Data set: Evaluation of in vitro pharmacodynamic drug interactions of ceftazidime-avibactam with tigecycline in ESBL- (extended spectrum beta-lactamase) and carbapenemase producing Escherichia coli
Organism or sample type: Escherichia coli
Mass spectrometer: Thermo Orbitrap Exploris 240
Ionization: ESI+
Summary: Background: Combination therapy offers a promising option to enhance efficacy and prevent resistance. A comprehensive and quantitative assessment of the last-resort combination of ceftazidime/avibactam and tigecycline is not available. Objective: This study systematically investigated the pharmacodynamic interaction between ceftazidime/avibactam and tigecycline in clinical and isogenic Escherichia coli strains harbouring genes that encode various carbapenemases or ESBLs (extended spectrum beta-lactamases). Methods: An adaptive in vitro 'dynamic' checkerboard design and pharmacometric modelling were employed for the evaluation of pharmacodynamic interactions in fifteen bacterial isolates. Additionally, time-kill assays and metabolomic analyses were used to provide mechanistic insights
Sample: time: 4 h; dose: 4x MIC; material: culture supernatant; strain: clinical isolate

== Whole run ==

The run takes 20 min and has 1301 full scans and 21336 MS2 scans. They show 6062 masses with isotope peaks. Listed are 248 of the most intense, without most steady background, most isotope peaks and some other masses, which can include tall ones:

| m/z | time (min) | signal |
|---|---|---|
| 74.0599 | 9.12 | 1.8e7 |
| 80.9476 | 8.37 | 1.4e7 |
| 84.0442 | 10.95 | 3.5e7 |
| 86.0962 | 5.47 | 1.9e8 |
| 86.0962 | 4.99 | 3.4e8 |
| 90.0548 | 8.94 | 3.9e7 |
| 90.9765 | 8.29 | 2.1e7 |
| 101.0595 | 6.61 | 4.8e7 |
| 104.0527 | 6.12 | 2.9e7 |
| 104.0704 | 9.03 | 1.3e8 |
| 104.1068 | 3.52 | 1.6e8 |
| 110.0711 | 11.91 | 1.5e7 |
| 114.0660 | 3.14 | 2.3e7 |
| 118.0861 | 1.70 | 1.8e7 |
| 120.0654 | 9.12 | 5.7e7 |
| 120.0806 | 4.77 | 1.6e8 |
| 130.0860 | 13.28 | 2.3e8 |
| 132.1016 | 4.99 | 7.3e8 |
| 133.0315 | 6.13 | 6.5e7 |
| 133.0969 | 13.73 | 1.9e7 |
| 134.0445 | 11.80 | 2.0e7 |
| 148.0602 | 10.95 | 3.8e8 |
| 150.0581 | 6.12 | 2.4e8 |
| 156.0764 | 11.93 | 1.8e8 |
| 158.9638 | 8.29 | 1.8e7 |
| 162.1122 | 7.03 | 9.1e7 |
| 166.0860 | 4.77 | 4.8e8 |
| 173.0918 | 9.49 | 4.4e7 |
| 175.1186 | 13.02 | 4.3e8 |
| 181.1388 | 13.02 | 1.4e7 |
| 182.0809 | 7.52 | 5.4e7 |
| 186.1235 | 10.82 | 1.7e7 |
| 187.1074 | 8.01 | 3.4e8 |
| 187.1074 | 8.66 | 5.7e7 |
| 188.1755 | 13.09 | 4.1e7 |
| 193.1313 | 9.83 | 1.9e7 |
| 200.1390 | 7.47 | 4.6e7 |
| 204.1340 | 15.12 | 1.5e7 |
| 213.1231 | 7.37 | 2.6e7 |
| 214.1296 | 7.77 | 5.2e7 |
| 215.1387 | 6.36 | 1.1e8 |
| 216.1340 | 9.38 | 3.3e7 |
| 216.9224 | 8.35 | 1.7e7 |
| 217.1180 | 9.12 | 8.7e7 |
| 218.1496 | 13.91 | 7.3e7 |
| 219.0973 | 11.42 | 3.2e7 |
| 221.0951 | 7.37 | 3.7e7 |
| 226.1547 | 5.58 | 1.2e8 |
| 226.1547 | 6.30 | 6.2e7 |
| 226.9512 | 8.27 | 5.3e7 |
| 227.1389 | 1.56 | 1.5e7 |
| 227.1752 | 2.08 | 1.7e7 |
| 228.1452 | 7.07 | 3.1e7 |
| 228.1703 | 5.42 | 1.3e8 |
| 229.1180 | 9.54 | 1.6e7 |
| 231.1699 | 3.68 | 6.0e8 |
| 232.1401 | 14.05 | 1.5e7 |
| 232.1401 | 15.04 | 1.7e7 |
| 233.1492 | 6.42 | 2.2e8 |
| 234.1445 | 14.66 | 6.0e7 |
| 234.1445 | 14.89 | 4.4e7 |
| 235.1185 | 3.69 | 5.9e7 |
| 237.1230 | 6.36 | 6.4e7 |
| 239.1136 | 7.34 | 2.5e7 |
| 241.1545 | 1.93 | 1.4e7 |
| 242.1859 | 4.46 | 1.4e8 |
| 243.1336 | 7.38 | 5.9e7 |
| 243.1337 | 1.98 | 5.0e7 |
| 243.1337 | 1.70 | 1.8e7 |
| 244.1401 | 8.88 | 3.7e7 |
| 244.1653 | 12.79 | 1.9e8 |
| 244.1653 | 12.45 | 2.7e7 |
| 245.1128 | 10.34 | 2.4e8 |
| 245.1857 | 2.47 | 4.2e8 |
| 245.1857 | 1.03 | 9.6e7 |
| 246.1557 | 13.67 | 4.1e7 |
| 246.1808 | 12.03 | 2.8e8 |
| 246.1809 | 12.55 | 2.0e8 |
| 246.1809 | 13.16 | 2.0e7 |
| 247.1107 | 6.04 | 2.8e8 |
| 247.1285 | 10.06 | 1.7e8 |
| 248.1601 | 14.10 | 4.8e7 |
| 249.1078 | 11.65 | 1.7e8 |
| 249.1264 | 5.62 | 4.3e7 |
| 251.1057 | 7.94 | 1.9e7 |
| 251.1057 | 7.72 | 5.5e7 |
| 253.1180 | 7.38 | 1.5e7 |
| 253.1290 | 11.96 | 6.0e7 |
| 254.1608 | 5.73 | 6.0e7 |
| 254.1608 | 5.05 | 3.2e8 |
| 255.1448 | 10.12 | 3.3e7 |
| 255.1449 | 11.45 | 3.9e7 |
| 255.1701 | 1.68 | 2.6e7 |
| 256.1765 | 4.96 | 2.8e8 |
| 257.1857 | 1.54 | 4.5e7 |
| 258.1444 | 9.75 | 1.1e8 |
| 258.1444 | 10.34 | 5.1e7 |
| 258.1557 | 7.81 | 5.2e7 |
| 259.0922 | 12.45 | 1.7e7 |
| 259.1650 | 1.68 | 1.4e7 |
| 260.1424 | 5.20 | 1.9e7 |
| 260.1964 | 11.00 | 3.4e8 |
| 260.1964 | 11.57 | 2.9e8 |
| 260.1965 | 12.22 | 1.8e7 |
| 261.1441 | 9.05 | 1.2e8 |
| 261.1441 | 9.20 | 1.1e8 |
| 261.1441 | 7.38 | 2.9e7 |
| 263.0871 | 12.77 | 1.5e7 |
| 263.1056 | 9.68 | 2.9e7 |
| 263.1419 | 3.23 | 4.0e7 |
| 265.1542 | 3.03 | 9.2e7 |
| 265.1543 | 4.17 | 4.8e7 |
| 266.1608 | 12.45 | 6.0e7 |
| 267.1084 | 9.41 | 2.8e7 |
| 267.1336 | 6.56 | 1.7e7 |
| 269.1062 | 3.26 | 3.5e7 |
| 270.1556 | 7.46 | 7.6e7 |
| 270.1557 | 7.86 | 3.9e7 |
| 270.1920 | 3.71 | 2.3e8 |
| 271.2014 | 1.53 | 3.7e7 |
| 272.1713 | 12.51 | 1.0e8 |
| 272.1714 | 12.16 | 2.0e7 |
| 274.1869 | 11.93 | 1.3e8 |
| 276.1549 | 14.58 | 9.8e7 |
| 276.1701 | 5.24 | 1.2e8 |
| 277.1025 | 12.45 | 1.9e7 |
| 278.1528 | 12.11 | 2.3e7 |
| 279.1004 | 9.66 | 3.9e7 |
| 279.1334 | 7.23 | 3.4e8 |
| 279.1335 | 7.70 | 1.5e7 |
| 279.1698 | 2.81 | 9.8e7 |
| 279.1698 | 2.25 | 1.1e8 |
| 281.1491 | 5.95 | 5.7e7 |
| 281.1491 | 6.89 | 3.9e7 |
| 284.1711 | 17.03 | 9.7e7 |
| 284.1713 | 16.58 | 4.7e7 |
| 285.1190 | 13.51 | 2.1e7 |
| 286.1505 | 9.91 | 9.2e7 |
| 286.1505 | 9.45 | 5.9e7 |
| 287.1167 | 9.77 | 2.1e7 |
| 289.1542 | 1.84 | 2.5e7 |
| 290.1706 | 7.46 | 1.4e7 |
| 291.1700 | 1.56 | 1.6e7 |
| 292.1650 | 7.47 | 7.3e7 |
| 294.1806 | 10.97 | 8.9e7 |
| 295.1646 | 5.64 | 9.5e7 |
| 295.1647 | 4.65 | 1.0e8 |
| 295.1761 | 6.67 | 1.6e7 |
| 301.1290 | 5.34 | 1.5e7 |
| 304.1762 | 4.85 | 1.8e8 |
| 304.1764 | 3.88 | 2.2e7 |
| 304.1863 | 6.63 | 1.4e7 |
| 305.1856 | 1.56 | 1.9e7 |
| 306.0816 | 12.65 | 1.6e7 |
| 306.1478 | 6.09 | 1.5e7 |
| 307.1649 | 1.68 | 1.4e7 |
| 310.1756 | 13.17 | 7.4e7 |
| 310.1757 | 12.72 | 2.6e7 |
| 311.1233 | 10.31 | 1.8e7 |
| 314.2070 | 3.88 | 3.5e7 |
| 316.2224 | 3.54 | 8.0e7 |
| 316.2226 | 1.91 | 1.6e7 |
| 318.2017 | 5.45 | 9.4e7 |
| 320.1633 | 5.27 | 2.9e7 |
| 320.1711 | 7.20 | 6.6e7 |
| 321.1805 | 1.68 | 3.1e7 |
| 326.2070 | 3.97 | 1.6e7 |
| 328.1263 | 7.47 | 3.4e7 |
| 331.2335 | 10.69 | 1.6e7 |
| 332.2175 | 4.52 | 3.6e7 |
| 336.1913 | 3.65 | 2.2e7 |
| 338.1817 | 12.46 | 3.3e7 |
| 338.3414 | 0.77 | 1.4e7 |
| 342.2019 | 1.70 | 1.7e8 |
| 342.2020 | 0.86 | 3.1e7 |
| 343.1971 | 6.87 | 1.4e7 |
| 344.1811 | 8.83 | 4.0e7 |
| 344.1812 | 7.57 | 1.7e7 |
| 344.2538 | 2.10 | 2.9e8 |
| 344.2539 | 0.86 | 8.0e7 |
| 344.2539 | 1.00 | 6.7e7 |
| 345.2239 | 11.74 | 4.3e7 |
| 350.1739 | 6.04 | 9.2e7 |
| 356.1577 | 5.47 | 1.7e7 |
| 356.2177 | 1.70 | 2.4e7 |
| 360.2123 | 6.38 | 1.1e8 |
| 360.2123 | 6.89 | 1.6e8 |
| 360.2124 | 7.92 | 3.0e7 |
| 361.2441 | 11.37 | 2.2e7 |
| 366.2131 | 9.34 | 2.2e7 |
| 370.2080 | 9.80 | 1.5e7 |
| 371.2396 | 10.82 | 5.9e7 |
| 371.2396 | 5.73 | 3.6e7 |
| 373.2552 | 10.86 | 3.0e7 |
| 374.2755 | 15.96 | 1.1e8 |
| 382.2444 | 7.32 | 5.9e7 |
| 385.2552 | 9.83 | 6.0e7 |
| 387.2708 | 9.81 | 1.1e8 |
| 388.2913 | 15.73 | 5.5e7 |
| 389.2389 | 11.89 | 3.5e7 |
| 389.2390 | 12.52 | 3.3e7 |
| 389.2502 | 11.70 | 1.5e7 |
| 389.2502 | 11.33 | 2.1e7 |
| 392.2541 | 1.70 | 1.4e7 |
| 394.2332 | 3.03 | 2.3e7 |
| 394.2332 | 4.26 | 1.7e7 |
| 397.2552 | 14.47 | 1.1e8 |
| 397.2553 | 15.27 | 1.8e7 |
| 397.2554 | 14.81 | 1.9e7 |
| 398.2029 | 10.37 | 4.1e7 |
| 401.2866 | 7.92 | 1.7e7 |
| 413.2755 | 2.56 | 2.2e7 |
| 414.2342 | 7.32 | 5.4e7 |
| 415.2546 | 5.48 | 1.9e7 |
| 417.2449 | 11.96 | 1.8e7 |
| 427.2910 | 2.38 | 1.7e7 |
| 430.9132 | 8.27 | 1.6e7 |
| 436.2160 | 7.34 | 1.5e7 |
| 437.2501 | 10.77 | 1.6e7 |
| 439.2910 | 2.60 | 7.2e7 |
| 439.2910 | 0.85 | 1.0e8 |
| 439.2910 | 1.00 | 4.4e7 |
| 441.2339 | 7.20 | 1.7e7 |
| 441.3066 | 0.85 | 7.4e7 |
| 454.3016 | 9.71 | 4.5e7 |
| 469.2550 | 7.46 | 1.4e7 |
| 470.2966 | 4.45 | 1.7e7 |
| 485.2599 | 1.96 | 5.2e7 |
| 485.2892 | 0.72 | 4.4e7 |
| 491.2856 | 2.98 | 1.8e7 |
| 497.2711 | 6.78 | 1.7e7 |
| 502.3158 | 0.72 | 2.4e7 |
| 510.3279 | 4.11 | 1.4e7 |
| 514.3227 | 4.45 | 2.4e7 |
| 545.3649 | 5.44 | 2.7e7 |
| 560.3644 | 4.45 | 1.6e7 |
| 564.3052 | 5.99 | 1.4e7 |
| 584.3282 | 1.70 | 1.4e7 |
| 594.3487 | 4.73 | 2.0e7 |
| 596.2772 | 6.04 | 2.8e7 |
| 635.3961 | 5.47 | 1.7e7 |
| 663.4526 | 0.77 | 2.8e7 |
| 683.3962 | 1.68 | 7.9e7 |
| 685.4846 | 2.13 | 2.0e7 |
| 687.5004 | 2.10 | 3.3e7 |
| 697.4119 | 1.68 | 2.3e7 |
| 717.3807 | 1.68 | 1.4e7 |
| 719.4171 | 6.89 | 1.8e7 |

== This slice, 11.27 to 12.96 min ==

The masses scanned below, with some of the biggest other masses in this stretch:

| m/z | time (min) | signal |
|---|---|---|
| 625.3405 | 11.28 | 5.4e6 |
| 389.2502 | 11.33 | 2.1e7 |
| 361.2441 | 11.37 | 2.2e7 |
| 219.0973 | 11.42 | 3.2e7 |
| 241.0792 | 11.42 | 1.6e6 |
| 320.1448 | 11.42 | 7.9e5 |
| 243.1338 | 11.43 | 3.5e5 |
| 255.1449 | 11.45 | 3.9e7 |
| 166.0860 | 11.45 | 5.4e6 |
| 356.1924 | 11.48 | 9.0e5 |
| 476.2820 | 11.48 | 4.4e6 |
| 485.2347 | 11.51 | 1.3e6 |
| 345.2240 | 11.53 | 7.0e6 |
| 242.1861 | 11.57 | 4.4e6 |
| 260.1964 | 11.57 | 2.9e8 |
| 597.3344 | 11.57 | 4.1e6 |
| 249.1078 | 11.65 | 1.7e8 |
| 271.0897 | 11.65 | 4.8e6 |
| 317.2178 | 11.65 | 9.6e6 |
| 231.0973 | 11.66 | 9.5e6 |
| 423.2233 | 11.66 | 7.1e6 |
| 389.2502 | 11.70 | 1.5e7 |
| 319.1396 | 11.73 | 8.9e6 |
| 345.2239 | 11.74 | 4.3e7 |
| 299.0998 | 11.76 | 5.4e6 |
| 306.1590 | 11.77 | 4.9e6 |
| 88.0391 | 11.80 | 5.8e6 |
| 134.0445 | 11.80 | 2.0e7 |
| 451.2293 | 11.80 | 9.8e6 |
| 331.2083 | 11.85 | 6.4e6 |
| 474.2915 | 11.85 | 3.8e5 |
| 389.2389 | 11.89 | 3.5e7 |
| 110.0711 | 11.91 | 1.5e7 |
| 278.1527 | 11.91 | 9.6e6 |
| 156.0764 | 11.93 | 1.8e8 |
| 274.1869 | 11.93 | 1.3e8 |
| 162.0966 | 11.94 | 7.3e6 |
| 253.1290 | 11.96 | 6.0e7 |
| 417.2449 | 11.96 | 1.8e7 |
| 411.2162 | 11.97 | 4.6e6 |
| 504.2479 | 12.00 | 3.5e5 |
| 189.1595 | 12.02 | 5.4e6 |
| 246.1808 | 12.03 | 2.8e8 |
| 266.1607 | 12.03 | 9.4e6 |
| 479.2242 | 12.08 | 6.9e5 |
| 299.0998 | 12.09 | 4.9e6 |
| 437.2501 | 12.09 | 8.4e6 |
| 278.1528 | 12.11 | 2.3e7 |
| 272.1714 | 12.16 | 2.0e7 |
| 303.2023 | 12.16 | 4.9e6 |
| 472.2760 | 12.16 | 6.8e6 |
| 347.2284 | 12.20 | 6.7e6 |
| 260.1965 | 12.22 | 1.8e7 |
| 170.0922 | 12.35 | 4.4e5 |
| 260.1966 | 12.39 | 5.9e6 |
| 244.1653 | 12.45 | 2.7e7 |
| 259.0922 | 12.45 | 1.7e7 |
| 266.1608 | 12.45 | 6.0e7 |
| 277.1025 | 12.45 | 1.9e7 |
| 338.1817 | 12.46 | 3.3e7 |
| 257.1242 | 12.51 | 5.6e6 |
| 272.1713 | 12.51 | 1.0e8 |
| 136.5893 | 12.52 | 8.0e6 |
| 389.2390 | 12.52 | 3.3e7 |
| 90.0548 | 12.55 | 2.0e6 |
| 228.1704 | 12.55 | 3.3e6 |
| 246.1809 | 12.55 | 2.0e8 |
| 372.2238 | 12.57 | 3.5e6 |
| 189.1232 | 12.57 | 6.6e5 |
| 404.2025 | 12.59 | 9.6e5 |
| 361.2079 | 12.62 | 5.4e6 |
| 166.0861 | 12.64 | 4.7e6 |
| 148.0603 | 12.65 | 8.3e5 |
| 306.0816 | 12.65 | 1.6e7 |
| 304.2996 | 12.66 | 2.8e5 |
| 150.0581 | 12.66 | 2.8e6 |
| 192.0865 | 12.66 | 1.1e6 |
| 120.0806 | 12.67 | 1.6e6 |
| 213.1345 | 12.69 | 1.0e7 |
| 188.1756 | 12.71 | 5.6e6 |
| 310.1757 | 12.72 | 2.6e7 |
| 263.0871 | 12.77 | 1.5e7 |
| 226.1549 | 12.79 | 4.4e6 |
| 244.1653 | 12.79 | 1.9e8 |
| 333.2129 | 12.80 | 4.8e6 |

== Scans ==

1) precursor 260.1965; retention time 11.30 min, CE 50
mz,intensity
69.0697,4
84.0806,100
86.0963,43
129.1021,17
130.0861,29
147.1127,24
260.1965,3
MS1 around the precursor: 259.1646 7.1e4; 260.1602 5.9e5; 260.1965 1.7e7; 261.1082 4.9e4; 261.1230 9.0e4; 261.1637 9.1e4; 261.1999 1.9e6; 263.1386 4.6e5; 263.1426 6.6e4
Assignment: H-Lys-Leu-OH, C12H25N3O3, [M+H]+, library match (level 2). SMILES N(C(=O)C(N)CCCCN)C(CC(C)C)C(=O)O Ambiguous: isoleucyl-lysine (CCC(C)C(N)C(=O)NC(CCCCN)C(=O)O) fits too.
Assigned peaks: m/z 260.1965 C12H26N3O3+ precursor; m/z 147.1127 C6H15N2O2+; m/z 130.0861 C6H12NO2+; m/z 129.1021 C6H13N2O+; m/z 86.0963 C5H12N+; m/z 84.0806 C5H10N+

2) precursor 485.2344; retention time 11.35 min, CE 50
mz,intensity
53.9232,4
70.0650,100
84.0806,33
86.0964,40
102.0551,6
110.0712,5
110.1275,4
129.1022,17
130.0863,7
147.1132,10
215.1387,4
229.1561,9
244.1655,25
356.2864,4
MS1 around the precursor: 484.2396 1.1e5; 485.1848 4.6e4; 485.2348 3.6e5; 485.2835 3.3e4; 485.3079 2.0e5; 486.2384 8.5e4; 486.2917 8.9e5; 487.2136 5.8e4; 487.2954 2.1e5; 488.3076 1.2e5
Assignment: Likely formula C20H32N6O8 ([M+H]+, ion C20H33N6O8+). (p = 0.92). Class: Polypeptides. This scan alone may not settle the call.
Assigned peaks: m/z 244.1655 C11H22N3O3+; m/z 147.1132 C6H15N2O2+; m/z 130.0863 C6H12NO2+; m/z 129.1022 C6H13N2O+; m/z 110.0712 C5H8N3+; m/z 102.0551 C4H8NO2+; m/z 86.0964 C5H12N+; m/z 84.0806 C5H10N+; m/z 70.0650 C4H8N+

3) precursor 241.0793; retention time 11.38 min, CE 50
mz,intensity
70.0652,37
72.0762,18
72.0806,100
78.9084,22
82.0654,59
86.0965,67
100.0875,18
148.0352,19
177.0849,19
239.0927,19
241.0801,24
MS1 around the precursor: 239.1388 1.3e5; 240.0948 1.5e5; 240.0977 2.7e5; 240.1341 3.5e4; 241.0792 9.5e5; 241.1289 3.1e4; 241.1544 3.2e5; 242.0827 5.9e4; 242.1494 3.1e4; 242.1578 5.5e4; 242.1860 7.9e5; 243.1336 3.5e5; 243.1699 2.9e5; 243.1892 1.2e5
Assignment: Tentative composition C8H14N2NaO5+. This scan alone may not settle the call. (p = 0.89).
Chance of each structure for C8H14N2O5 [M+Na]+: Alanine glutamate, CC(N)C(=O)NC(CCC(=O)O)C(=O)O 20%; something else 80%
Assigned peaks: m/z 241.0801 C8H14N2NaO5+ precursor; m/z 86.0965 C5H12N+; m/z 82.0654 C5H8N+; m/z 72.0806 C4H10N+; m/z 70.0652 C4H8N+

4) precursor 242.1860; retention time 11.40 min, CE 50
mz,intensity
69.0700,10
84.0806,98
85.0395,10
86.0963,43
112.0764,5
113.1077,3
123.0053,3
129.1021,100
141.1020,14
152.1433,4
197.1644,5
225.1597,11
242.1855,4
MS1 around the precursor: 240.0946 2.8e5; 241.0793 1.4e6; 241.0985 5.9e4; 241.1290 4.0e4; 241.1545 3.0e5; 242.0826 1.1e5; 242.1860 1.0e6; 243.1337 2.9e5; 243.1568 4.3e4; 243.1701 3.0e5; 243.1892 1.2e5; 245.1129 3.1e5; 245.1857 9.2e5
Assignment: Elutes with scan 1, and together they fit one molecule, C12H25N3O3, as [M+H]+ there and [M+H-H2O]+ here. The ion is then C12H24N3O2+.
Chance of each structure for C12H23N3O2 [M+H]+: 3-(4-aminobutyl)-6-(2-methylpropyl)piperazine-2,5-dione, CC(C)CC1NC(=O)C(CCCCN)NC1=O 24%; 3-(4-aminobutyl)-6-[(2S)-butan-2-yl]piperazine-2,5-dione, CCC(C)C1NC(=O)C(CCCCN)NC1=O (in silico) 4%; something else 72%
Assigned peaks: m/z 242.1855 C12H24N3O2+ precursor; m/z 225.1597 C12H21N2O2+ (NH3 lost); m/z 197.1644 C11H21N2O+ (CH3NO lost); m/z 152.1433 C10H18N+ (C2H6N2O2 lost); m/z 141.1020 C7H13N2O+; m/z 129.1021 C6H13N2O+; m/z 112.0764 C6H10NO+; m/z 86.0963 C5H12N+; m/z 85.0395 C3H5N2O+; m/z 84.0806 C5H10N+; m/z 69.0700 C5H9+

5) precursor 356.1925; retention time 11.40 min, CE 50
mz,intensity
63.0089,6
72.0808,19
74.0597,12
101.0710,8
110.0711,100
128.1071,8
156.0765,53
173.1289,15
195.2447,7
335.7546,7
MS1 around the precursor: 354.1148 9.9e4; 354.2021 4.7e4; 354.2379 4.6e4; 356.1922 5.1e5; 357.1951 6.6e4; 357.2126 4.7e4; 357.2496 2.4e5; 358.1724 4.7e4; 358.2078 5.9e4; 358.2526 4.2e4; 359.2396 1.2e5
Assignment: Likely formula C15H25N5O5 ([M+H]+, ion C15H26N5O5+). (p = 0.99). Class: Polypeptides.
Chance of each structure for C15H25N5O5 [M+H]+: CC(C)C(NC(=O)C(N)C(C)O)C(=O)NC(Cc1cnc[nH]1)C(=O)O 47%; something else 53%
Assigned peaks: m/z 173.1289 C8H17N2O2+; m/z 156.0765 C6H10N3O2+; m/z 128.1071 C7H14NO+; m/z 110.0711 C5H8N3+; m/z 101.0710 C4H9N2O+; m/z 74.0597 C3H8NO+; m/z 72.0808 C4H10N+

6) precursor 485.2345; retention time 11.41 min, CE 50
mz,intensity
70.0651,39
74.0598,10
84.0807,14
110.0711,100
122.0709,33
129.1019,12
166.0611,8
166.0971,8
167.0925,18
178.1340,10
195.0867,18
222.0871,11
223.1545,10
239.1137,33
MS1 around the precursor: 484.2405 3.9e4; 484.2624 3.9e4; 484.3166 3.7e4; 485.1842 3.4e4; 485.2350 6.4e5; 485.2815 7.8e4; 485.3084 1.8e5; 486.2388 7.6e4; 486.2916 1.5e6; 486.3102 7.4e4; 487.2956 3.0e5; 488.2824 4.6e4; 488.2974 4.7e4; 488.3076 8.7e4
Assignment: Likely formula C20H32N6O8 ([M+H]+, ion C20H33N6O8+). (p = 0.98). Class: Polypeptides.
Assigned peaks: m/z 239.1137 C10H15N4O3+; m/z 222.0871 C10H12N3O3+; m/z 178.1340 C10H16N3+; m/z 167.0925 C7H11N4O+; m/z 166.0971 C8H12N3O+; m/z 166.0611 C7H8N3O2+; m/z 129.1019 C6H13N2O+; m/z 122.0709 C6H8N3+; m/z 110.0711 C5H8N3+; m/z 84.0807 C5H10N+; m/z 74.0598 C3H8NO+; m/z 70.0651 C4H8N+

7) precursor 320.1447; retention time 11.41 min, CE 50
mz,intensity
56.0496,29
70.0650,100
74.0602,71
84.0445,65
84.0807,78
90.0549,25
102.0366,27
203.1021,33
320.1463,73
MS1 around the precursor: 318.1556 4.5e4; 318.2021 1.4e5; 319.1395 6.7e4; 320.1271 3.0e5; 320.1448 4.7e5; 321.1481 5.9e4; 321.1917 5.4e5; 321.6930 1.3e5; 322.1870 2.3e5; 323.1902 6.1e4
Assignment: Likely formula C12H21N3O7 ([M+H]+, ion C12H22N3O7+). (p = 0.94).
Chance of each structure for C12H21N3O7 [M+H]+: Thr-Glu-Ala, CC(NC(=O)C(CCC(=O)O)NC(=O)C(N)C(C)O)C(=O)O 8%; Thr-Ala-Glu, CC(NC(=O)C(N)C(C)O)C(=O)NC(CCC(=O)O)C(=O)O 3%; something else 89%
Assigned peaks: m/z 320.1463 C12H22N3O7+ precursor; m/z 203.1021 C8H15N2O4+; m/z 90.0549 C3H8NO2+; m/z 84.0807 C5H10N+; m/z 84.0445 C4H6NO+; m/z 74.0602 C3H8NO+; m/z 70.0650 C4H8N+; m/z 56.0496 C3H6N+

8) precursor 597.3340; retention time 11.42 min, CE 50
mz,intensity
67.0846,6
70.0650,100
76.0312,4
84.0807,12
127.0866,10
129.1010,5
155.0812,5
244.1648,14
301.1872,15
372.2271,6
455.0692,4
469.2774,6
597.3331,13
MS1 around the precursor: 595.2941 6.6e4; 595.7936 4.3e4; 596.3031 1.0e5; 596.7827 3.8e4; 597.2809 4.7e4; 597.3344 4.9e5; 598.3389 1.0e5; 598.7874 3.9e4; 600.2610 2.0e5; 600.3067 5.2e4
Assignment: Likely formula C26H44N8O8 ([M+H]+, ion C26H45N8O8+). (p = 0.97). Class: Polypeptides.
Chance of each structure for C26H44N8O8 [M+H]+: CC(N)C(=O)NCC(=O)N1CCCC1C(=O)NC(C)C(=O)NCC(=O)N1CCCC1C(=O)NC(CCCCN)C(=O)O (in silico) 19%; something else 81%
Assigned peaks: m/z 597.3331 C26H45N8O8+ precursor; m/z 372.2271 C21H30N3O3+; m/z 244.1648 C11H22N3O3+; m/z 155.0812 C7H11N2O2+; m/z 127.0866 C6H11N2O+; m/z 84.0807 C5H10N+; m/z 70.0650 C4H8N+

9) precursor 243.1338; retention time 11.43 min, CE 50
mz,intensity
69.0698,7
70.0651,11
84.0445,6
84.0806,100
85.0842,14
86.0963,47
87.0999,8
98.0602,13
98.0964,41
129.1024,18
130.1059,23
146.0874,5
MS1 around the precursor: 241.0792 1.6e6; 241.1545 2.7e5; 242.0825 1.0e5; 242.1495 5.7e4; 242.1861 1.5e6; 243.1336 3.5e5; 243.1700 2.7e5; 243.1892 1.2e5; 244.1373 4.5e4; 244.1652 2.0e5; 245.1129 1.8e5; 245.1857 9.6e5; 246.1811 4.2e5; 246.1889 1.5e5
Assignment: The ion is C11H19N2O4+. May be an in-source fragment. (p = 0.98).
Assigned peaks: m/z 129.1024 C6H13N2O+; m/z 98.0964 C6H12N+; m/z 98.0602 C5H8NO+; m/z 86.0963 C5H12N+; m/z 84.0806 C5H10N+; m/z 84.0445 C4H6NO+; m/z 70.0651 C4H8N+; m/z 69.0698 C5H9+

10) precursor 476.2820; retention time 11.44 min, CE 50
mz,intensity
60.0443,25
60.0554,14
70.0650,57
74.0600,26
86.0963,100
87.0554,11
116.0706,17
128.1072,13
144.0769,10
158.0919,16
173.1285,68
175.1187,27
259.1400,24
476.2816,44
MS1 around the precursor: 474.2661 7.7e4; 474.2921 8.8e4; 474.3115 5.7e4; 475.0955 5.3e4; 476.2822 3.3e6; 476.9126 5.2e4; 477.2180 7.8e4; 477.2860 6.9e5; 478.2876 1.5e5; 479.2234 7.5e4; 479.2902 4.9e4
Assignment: Likely formula C19H37N7O7 ([M+H]+, ion C19H38N7O7+). (p = 0.98).
Chance of each structure for C19H37N7O7 [M+H]+: CCC(C)C(NC(=O)C(N)CO)C(=O)NC(C(=O)NC(CCCNC(=N)N)C(=O)O)C(C)O (in silico) 19%; something else 81%
Assigned peaks: m/z 476.2816 C19H38N7O7+ precursor; m/z 259.1400 C10H19N4O4+; m/z 175.1187 C6H15N4O2+; m/z 173.1285 C8H17N2O2+; m/z 158.0919 C6H12N3O2+; m/z 144.0769 C5H10N3O2+; m/z 128.1072 C7H14NO+; m/z 116.0706 C5H10NO2+; m/z 87.0554 C3H7N2O+; m/z 86.0963 C5H12N+; m/z 74.0600 C3H8NO+; m/z 70.0650 C4H8N+; m/z 60.0443 C2H6NO+

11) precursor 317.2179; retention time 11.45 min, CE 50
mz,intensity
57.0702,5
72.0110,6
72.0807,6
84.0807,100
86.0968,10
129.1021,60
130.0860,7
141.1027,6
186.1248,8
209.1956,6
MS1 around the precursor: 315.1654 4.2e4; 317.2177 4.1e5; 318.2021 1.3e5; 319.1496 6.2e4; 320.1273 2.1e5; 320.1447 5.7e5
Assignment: Likely formula C14H28N4O4 ([M+H]+, ion C14H29N4O4+). (p = 0.98). Class: Polypeptides.
Assigned peaks: m/z 141.1027 C7H13N2O+; m/z 130.0860 C6H12NO2+; m/z 129.1021 C6H13N2O+; m/z 86.0968 C5H12N+; m/z 84.0807 C5H10N+; m/z 72.0807 C4H10N+; m/z 57.0702 C4H9+

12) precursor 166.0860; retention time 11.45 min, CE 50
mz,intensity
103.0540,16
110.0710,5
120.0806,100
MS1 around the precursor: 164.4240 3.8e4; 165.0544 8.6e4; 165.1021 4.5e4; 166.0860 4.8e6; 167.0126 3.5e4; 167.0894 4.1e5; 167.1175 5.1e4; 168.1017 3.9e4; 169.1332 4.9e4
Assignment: Neutral formula C9H11NO2 ([M+H]+); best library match Phenylalanine, SMILES c1cccc(CC(N)C(=O)O)c1.
Assigned peaks: m/z 120.0806 C8H10N+ (CH2O2 lost); m/z 103.0540 C8H7+ (CH5NO2 lost)

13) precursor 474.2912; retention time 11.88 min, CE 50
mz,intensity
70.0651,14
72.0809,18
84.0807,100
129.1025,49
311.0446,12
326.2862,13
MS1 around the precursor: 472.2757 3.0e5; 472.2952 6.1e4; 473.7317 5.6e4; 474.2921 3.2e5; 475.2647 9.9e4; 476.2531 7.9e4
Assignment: Likely formula C21H39N5O7 ([M+H]+, ion C21H40N5O7+). (p = 0.96).
Assigned peaks: m/z 129.1025 C6H13N2O+; m/z 84.0807 C5H10N+; m/z 72.0809 C4H10N+; m/z 70.0651 C4H8N+

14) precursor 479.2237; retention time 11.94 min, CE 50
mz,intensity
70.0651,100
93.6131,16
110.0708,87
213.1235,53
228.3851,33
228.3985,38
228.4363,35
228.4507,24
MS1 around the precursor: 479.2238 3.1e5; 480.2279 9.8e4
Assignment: The ion is C21H31N6O7+. (p = 0.99).
Assigned peaks: m/z 213.1235 C10H17N2O3+; m/z 110.0708 C5H8N3+; m/z 70.0651 C4H8N+

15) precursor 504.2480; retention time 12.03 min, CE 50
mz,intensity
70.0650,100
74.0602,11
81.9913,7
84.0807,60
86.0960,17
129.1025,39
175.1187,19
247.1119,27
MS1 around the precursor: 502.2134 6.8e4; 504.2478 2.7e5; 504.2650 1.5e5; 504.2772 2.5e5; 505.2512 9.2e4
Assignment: The ion is C21H38N5O7S+. (p = 0.98).
Assigned peaks: m/z 247.1119 C18H15O+; m/z 175.1187 C6H15N4O2+; m/z 129.1025 C6H13N2O+; m/z 86.0960 C5H12N+; m/z 84.0807 C5H10N+; m/z 81.9913 C3NO2+; m/z 74.0602 C3H8NO+; m/z 70.0650 C4H8N+

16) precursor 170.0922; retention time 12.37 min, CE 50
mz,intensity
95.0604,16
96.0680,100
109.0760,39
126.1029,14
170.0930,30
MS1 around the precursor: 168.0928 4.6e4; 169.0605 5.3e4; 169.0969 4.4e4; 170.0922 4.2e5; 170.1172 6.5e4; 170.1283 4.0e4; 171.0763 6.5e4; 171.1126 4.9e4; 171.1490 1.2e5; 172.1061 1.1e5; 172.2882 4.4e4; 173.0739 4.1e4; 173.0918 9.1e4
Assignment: Likely formula C7H11N3O2 ([M+H]+, ion C7H12N3O2+). (p = 0.97).
Chance of each structure for C7H11N3O2 [M+H]+: 1-Methyl-L-histidine, Cn1cnc(CC(N)C(=O)O)c1 14%; Ipronidazole, CC(C)c1ncc([N+](=O)[O-])n1C 14%; 3-methylhistidine, Cn1cncc1CC(N)C(=O)O 4%; something else 68%
Assigned peaks: m/z 170.0930 C7H12N3O2+ precursor; m/z 126.1029 C6H12N3+ (CO2 lost); m/z 109.0760 C6H9N2+ (CH3NO2 lost); m/z 95.0604 C5H7N2+ (C2H5NO2 lost)

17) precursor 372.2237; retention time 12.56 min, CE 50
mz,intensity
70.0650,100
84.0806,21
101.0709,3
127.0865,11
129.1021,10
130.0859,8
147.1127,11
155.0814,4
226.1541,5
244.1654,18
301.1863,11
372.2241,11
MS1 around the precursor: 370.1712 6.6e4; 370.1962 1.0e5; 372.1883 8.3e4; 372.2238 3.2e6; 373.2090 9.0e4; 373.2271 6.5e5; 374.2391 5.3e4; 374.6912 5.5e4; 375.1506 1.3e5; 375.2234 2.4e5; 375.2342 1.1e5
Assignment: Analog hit: alanylprolyllysine | CC(N)C(=O)N1CCCC1C(=O)NC(CCCCN)C(=O)O | [M+H]+ | delta +57.0215 | +C2H3NO. Ion C16H30N5O5+, neutral C16H29N5O5. Treat the relationship as a lead only.
Assigned peaks: m/z 372.2241 C16H30N5O5+ precursor; m/z 301.1863 C13H25N4O4+ (C3H5NO lost); m/z 244.1654 C11H22N3O3+; m/z 226.1541 C11H20N3O2+; m/z 155.0814 C7H11N2O2+; m/z 147.1127 C6H15N2O2+; m/z 130.0859 C6H12NO2+; m/z 129.1021 C6H13N2O+; m/z 127.0865 C6H11N2O+; m/z 84.0806 C5H10N+; m/z 70.0650 C4H8N+

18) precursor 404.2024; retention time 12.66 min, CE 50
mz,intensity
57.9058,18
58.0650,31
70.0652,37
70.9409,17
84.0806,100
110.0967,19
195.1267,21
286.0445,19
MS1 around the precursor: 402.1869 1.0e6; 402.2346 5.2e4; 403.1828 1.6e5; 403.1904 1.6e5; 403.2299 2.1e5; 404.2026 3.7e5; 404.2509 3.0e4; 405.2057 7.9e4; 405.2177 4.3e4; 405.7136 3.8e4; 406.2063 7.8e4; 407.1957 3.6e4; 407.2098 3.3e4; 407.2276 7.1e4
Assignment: Tentative formulas, best first: C17H30N3O8+, score 0.30; C23H28F2NO3+, score 0.15. Low-mass fragments fit 110.0967 C7H12N+, 84.0806 C5H10N+, 70.0652 C4H8N+, 58.0650 C3H8N+.

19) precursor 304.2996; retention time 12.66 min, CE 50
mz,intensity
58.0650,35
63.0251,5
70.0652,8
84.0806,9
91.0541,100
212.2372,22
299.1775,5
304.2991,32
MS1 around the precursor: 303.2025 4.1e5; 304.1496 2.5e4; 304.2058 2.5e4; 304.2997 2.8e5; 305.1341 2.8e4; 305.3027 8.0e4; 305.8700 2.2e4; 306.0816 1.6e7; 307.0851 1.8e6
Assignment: The ion is C21H38N+. (p = 1.00). Class: Benzene and substituted derivatives.
Assigned peaks: m/z 304.2991 C21H38N+ precursor; m/z 212.2372 C14H30N+ (C7H8 lost); m/z 91.0541 C7H7+; m/z 84.0806 C5H10N+; m/z 70.0652 C4H8N+; m/z 58.0650 C3H8N+

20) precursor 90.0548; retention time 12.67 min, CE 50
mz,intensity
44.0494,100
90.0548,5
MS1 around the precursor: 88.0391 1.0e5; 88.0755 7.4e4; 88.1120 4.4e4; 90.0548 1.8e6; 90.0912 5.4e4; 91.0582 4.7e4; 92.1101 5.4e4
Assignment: Likely formula C3H7NO2 ([M+H]+, ion C3H8NO2+). (p = 0.76).
Chance of each structure for C3H7NO2 [M+H]+: Alanine, CC(N)C(=O)O 34%; something else 66%
Assigned peaks: m/z 90.0548 C3H8NO2+ precursor; m/z 44.0494 C2H6N+ (CH2O2 lost)

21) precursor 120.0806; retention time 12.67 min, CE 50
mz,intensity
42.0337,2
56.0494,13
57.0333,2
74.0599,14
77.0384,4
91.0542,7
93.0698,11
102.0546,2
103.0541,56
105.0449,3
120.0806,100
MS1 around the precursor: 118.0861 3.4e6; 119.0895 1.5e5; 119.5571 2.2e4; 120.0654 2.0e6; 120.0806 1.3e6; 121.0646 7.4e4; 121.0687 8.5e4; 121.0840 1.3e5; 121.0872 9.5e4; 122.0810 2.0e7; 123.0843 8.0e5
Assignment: The ion is C8H10N+. May be an in-source fragment. (p = 1.00).
Assigned peaks: m/z 120.0806 C8H10N+ precursor; m/z 103.0541 C8H7+ (NH3 lost); m/z 93.0698 C7H9+ (HCN lost); m/z 91.0542 C7H7+ (CH3N lost); m/z 77.0384 C6H5+ (C2H5N lost); m/z 56.0494 C3H6N+ (C5H4 lost)

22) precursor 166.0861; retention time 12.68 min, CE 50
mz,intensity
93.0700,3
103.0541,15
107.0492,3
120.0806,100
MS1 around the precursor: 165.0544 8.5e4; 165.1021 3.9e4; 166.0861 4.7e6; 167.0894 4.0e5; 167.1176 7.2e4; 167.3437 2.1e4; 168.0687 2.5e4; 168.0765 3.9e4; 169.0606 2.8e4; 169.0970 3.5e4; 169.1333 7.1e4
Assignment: [M+H]+ of Phenylalanine (C9H11NO2); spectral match. NC(Cc1ccccc1)C(=O)O. (Organic acids and derivatives / Carboxylic acids and derivatives).
Assigned peaks: m/z 120.0806 C8H10N+ (CH2O2 lost); m/z 107.0492 C7H7O+ (C2H5NO lost); m/z 103.0541 C8H7+ (CH5NO2 lost); m/z 93.0700 C7H9+ (C2H3NO2 lost)

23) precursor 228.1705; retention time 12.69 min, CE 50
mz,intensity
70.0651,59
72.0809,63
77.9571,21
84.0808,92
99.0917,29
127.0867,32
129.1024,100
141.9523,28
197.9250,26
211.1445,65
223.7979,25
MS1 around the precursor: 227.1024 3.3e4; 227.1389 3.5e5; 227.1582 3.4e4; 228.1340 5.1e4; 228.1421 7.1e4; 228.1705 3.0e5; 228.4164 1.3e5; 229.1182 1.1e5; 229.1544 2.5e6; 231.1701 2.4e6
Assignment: The ion is C11H22N3O2+. (p = 0.98). Class: Carboxylic acids and derivatives.
Assigned peaks: m/z 211.1445 C11H19N2O2+ (NH3 lost); m/z 129.1024 C6H13N2O+ (C5H9NO lost); m/z 127.0867 C6H11N2O+; m/z 99.0917 C5H11N2+; m/z 84.0808 C5H10N+; m/z 72.0809 C4H10N+; m/z 70.0651 C4H8N+

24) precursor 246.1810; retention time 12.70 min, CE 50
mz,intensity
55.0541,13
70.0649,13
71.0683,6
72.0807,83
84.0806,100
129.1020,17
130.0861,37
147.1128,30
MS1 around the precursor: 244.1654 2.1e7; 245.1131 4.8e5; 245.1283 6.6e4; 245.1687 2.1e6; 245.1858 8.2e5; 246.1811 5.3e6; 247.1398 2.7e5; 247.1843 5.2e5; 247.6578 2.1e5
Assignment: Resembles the [M+H]+ spectrum of Lysyl-Isoleucine (CCC(C)C(NC(=O)C(N)CCCCN)C(=O)O, m/z 260.1969); the precursor differs by -CH2. Likely C11H23N3O3, observed as [M+H]+. The formula is firmer than the structure.
Assigned peaks: m/z 147.1128 C6H15N2O2+ (C5H9NO lost); m/z 130.0861 C6H12NO2+; m/z 129.1020 C6H13N2O+; m/z 84.0806 C5H10N+; m/z 72.0807 C4H10N+; m/z 70.0649 C4H8N+; m/z 55.0541 C4H7+

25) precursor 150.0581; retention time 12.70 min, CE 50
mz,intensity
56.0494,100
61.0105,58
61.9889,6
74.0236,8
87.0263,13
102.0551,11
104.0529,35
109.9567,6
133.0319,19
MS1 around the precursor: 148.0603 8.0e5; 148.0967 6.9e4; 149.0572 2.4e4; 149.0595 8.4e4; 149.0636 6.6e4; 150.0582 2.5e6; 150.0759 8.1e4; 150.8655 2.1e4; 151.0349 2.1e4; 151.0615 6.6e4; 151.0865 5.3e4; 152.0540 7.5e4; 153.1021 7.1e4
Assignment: [M+H]+, C5H11NO2S, CSCCC(N)C(=O)O, Methionine [level 2]. Belongs to Organic acids and derivatives / Carboxylic acids and derivatives.
Assigned peaks: m/z 133.0319 C5H9O2S+ (NH3 lost); m/z 104.0529 C4H10NS+ (CH2O2 lost); m/z 102.0551 C4H8NO2+ (CH4S lost); m/z 87.0263 C4H7S+ (CH5NO2 lost); m/z 74.0236 C2H4NO2+ (C3H8S lost); m/z 61.0105 C2H5S+ (C3H7NO2 lost); m/z 56.0494 C3H6N+ (C2H6O2S lost)

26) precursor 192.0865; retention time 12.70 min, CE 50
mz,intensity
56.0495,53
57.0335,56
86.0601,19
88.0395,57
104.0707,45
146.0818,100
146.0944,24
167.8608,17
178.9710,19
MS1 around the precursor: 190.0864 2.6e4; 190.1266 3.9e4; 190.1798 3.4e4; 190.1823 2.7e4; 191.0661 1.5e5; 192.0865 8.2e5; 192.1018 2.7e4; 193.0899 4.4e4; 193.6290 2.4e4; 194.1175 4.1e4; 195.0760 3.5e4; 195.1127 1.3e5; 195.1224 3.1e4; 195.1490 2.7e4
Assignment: Likely formula C7H13NO5 ([M+H]+, ion C7H14NO5+). (p = 0.96). Class: Carboxylic acids and derivatives.
Chance of each structure for C7H13NO5 [M+H]+: CC1(C(=O)O)NC(CO)(CO)CO1 34%; something else 66%
Assigned peaks: m/z 146.0818 C6H12NO3+ (CH2O2 lost); m/z 104.0707 C4H10NO2+ (C3H4O3 lost); m/z 88.0395 C3H6NO2+; m/z 86.0601 C4H8NO+; m/z 57.0335 C3H5O+; m/z 56.0495 C3H6N+

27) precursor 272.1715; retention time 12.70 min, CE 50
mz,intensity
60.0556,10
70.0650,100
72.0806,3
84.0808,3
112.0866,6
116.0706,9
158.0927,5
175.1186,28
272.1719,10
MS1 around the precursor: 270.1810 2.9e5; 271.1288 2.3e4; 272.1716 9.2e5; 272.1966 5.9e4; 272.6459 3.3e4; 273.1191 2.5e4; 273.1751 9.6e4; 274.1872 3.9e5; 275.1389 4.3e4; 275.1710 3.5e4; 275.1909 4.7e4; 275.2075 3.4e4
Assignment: Likely formula C11H21N5O3 ([M+H]+, ion C11H22N5O3+). (p = 0.98). Class: Carboxylic acids and derivatives.
Chance of each structure for C11H21N5O3 [M+H]+: NC(N)=NCCCC(N)C(=O)N1CCCC1C(=O)O 40%; Prolylarginine, N=C(N)NCCCC(NC(=O)C1CCCN1)C(=O)O 7%; something else 53%
Assigned peaks: m/z 272.1719 C11H22N5O3+ precursor; m/z 175.1186 C6H15N4O2+ (C5H7NO lost); m/z 158.0927 C6H12N3O2+; m/z 116.0706 C5H10NO2+; m/z 112.0866 C5H10N3+; m/z 70.0650 C4H8N+

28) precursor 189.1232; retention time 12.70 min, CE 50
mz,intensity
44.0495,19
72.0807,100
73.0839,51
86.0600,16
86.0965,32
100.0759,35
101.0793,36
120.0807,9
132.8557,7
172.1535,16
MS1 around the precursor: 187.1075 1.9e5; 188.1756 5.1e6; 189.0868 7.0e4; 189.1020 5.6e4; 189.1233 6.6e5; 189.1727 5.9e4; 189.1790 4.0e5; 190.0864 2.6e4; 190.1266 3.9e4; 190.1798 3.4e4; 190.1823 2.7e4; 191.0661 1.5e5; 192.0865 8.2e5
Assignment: The ion is C8H17N2O3+. (p = 1.00). Class: Carboxylic acids and derivatives. May be an in-source fragment.
Assigned peaks: m/z 100.0759 C5H10NO+ (C3H7NO2 lost); m/z 86.0965 C5H12N+; m/z 86.0600 C4H8NO+; m/z 72.0807 C4H10N+; m/z 44.0495 C2H6N+

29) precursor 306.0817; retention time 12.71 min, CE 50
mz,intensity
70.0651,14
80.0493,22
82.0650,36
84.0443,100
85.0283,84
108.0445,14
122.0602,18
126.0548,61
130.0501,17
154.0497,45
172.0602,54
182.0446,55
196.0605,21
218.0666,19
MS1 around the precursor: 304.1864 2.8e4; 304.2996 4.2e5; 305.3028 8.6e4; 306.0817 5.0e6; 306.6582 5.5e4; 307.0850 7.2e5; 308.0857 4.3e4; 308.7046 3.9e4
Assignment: Likely formula C11H15NO9 ([M+H]+, ion C11H16NO9+). (p = 0.99). Class: Carboxylic acids and derivatives.
Assigned peaks: m/z 218.0666 C8H12NO6+ (C3H4O3 lost); m/z 196.0605 C9H10NO4+; m/z 182.0446 C8H8NO4+; m/z 172.0602 C7H10NO4+; m/z 154.0497 C7H8NO3+; m/z 130.0501 C5H8NO3+; m/z 126.0548 C6H8NO2+; m/z 122.0602 C7H8NO+; m/z 108.0445 C6H6NO+; m/z 85.0283 C4H5O2+; m/z 84.0443 C4H6NO+; m/z 82.0650 C5H8N+; m/z 80.0493 C5H6N+; m/z 70.0651 C4H8N+

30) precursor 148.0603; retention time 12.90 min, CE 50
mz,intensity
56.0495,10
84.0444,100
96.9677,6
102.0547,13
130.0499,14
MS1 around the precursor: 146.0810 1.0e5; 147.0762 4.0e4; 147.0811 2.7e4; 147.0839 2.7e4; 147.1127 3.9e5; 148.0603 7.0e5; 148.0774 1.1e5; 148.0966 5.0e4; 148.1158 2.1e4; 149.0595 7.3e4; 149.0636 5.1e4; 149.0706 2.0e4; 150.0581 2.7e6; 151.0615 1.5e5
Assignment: The ion is C5H10NO4+. (p = 1.00). Class: Carboxylic acids and derivatives.
Assigned peaks: m/z 130.0499 C5H8NO3+ (H2O lost); m/z 102.0547 C4H8NO2+ (CH2O2 lost); m/z 84.0444 C4H6NO+ (CH2O2 + H2O lost); m/z 56.0495 C3H6N+ (C2H4O4 lost)

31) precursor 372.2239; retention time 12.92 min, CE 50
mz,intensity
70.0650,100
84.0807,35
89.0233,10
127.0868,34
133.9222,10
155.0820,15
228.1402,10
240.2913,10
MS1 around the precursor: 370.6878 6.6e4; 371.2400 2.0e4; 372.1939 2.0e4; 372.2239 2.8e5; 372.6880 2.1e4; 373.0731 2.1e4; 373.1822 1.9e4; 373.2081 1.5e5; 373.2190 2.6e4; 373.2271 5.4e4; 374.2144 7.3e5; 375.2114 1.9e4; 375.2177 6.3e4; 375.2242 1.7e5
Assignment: Likely formula C16H29N5O5 ([M+H]+, ion C16H30N5O5+). (p = 0.94).
Chance of each structure for C16H29N5O5 [M+H]+: CC(NC(=O)C1CCCN1C(=O)CNC(=O)C(N)CCCCN)C(=O)O (in silico) 22%; something else 78%
Assigned peaks: m/z 155.0820 C7H11N2O2+; m/z 127.0868 C6H11N2O+; m/z 89.0233 C3H5O3+; m/z 84.0807 C5H10N+; m/z 70.0650 C4H8N+

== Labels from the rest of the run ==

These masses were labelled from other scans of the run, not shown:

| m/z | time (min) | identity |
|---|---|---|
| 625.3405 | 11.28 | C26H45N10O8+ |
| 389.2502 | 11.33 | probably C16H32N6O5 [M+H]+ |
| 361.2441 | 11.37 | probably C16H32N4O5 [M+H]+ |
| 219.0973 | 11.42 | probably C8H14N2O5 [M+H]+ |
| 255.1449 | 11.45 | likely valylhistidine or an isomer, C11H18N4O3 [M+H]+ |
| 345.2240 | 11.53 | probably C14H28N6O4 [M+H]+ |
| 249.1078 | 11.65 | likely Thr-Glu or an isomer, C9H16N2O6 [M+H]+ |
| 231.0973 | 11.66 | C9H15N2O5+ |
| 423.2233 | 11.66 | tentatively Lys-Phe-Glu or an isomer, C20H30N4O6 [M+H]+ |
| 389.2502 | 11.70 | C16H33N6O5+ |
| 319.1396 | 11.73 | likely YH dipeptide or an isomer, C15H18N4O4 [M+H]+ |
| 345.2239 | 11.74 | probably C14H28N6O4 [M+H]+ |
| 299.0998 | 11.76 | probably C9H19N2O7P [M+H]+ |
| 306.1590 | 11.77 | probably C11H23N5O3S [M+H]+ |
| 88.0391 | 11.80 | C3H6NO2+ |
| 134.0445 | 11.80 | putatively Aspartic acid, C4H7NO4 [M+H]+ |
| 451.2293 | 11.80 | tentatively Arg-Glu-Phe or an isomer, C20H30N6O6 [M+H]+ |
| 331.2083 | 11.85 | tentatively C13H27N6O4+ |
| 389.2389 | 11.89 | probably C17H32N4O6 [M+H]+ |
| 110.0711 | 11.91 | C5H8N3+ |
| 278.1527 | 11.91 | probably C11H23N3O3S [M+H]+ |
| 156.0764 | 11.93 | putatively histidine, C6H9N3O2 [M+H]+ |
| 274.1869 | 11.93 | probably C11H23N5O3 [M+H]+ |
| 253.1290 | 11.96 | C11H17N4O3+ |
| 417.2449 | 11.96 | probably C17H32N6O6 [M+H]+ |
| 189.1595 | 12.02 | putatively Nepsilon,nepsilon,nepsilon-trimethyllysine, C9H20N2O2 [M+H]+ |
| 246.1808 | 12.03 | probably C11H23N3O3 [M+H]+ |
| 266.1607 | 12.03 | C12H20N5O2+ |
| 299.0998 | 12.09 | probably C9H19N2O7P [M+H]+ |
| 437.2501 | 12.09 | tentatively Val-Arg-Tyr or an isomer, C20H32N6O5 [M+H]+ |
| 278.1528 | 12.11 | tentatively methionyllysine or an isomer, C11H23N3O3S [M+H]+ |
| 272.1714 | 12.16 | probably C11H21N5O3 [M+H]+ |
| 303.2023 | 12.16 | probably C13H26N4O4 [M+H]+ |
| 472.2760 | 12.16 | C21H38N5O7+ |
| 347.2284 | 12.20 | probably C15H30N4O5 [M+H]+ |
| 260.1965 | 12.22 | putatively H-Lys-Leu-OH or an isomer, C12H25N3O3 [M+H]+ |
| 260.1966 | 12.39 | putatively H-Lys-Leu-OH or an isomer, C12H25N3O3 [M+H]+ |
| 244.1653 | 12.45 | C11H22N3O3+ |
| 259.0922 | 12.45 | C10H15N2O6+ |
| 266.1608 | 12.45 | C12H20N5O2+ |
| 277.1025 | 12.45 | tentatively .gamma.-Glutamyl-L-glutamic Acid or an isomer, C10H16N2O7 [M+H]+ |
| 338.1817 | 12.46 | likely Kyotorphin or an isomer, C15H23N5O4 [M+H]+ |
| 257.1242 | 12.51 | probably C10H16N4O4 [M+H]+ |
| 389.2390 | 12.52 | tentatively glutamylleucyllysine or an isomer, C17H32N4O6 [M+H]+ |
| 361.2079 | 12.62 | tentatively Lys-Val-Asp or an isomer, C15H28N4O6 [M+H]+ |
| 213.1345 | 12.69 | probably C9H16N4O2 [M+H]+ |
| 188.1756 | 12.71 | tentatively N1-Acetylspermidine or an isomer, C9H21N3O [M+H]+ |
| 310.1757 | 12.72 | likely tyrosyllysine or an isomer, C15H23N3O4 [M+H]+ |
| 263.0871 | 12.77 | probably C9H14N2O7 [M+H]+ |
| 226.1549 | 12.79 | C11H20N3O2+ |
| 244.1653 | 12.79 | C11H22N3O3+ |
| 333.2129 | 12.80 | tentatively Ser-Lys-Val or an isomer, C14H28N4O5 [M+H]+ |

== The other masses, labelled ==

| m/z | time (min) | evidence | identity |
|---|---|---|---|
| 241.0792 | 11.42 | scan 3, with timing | probably [M+Na]+ of the molecule that gives 219.0973 (C8H14N2O5) |
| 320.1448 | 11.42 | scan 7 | probably C12H21N3O7 [M+H]+ |
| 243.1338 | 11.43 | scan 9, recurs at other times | C11H19N2O4+ (perhaps background, or a peak's tail) |
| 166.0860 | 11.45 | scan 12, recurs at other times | putatively Phenylalanine, C9H11NO2 [M+H]+ (perhaps background, or a peak's tail) |
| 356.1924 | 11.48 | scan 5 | probably C15H25N5O5 [M+H]+ |
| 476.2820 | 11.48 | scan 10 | probably C19H37N7O7 [M+H]+ |
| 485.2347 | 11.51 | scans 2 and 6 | probably C20H32N6O8 [M+H]+ |
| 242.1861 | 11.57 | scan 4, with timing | probably [M+H-H2O]+ of the molecule that gives 260.1964 (putatively H-Lys-Leu-OH or an isomer) |
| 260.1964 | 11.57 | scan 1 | putatively H-Lys-Leu-OH or an isomer, C12H25N3O3 [M+H]+ |
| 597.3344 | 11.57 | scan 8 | probably C26H44N8O8 [M+H]+ |
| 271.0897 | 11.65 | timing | probably [M+Na]+ of the molecule that gives 249.1078 (likely Thr-Glu or an isomer) |
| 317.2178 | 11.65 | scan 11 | probably C14H28N4O4 [M+H]+ |
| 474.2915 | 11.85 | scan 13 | probably C21H39N5O7 [M+H]+ |
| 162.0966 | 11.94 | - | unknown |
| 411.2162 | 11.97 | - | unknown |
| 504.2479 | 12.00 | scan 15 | C21H38N5O7S+ |
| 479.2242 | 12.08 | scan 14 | C21H31N6O7+ |
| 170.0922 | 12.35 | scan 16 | probably C7H11N3O2 [M+H]+ |
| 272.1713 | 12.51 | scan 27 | probably C11H21N5O3 [M+H]+ |
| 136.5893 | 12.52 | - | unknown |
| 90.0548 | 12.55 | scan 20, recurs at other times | probably C3H7NO2 [M+H]+ (perhaps background, or a peak's tail) |
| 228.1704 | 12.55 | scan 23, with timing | probably [M+H-H2O]+ of the molecule that gives 246.1809 (C11H23N3O3) |
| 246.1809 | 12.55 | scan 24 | probably C11H23N3O3 [M+H]+ |
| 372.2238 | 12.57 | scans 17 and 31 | probably C16H29N5O5 [M+H]+ |
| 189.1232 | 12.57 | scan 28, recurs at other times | C8H17N2O3+ (perhaps background, or a peak's tail) |
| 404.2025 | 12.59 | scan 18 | unknown |
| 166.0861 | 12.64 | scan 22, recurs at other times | putatively Phenylalanine, C9H11NO2 [M+H]+ (perhaps background, or a peak's tail) |
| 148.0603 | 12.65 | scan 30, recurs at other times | C5H10NO4+ (perhaps background, or a peak's tail) |
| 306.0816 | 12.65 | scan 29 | probably C11H15NO9 [M+H]+ |
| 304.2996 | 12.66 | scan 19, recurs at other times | C21H38N+ (perhaps background, or a peak's tail) |
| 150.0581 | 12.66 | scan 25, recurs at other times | putatively Methionine, C5H11NO2S [M+H]+ (perhaps background, or a peak's tail) |
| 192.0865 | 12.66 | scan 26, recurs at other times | probably C7H13NO5 [M+H]+ (perhaps background, or a peak's tail) |
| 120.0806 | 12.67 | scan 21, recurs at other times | C8H10N+ (perhaps background, or a peak's tail) |

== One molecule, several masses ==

- At 11.42 min, 2 masses probably come from one molecule, C8H14N2O5: 219.0973 [M+H]+ and 241.0792 [M+Na]+.
- At 11.57 min, 2 masses probably come from one molecule, putatively H-Lys-Leu-OH or an isomer (C12H25N3O3): 260.1964 [M+H]+ and 242.1861 [M+H-H2O]+.
- At 11.65 min, 2 masses probably come from one molecule, likely Thr-Glu or an isomer (C9H16N2O6): 249.1078 [M+H]+ and 271.0897 [M+Na]+.
- At 12.55 min, 2 masses probably come from one molecule, C11H23N3O3: 246.1809 [M+H]+ and 228.1704 [M+H-H2O]+.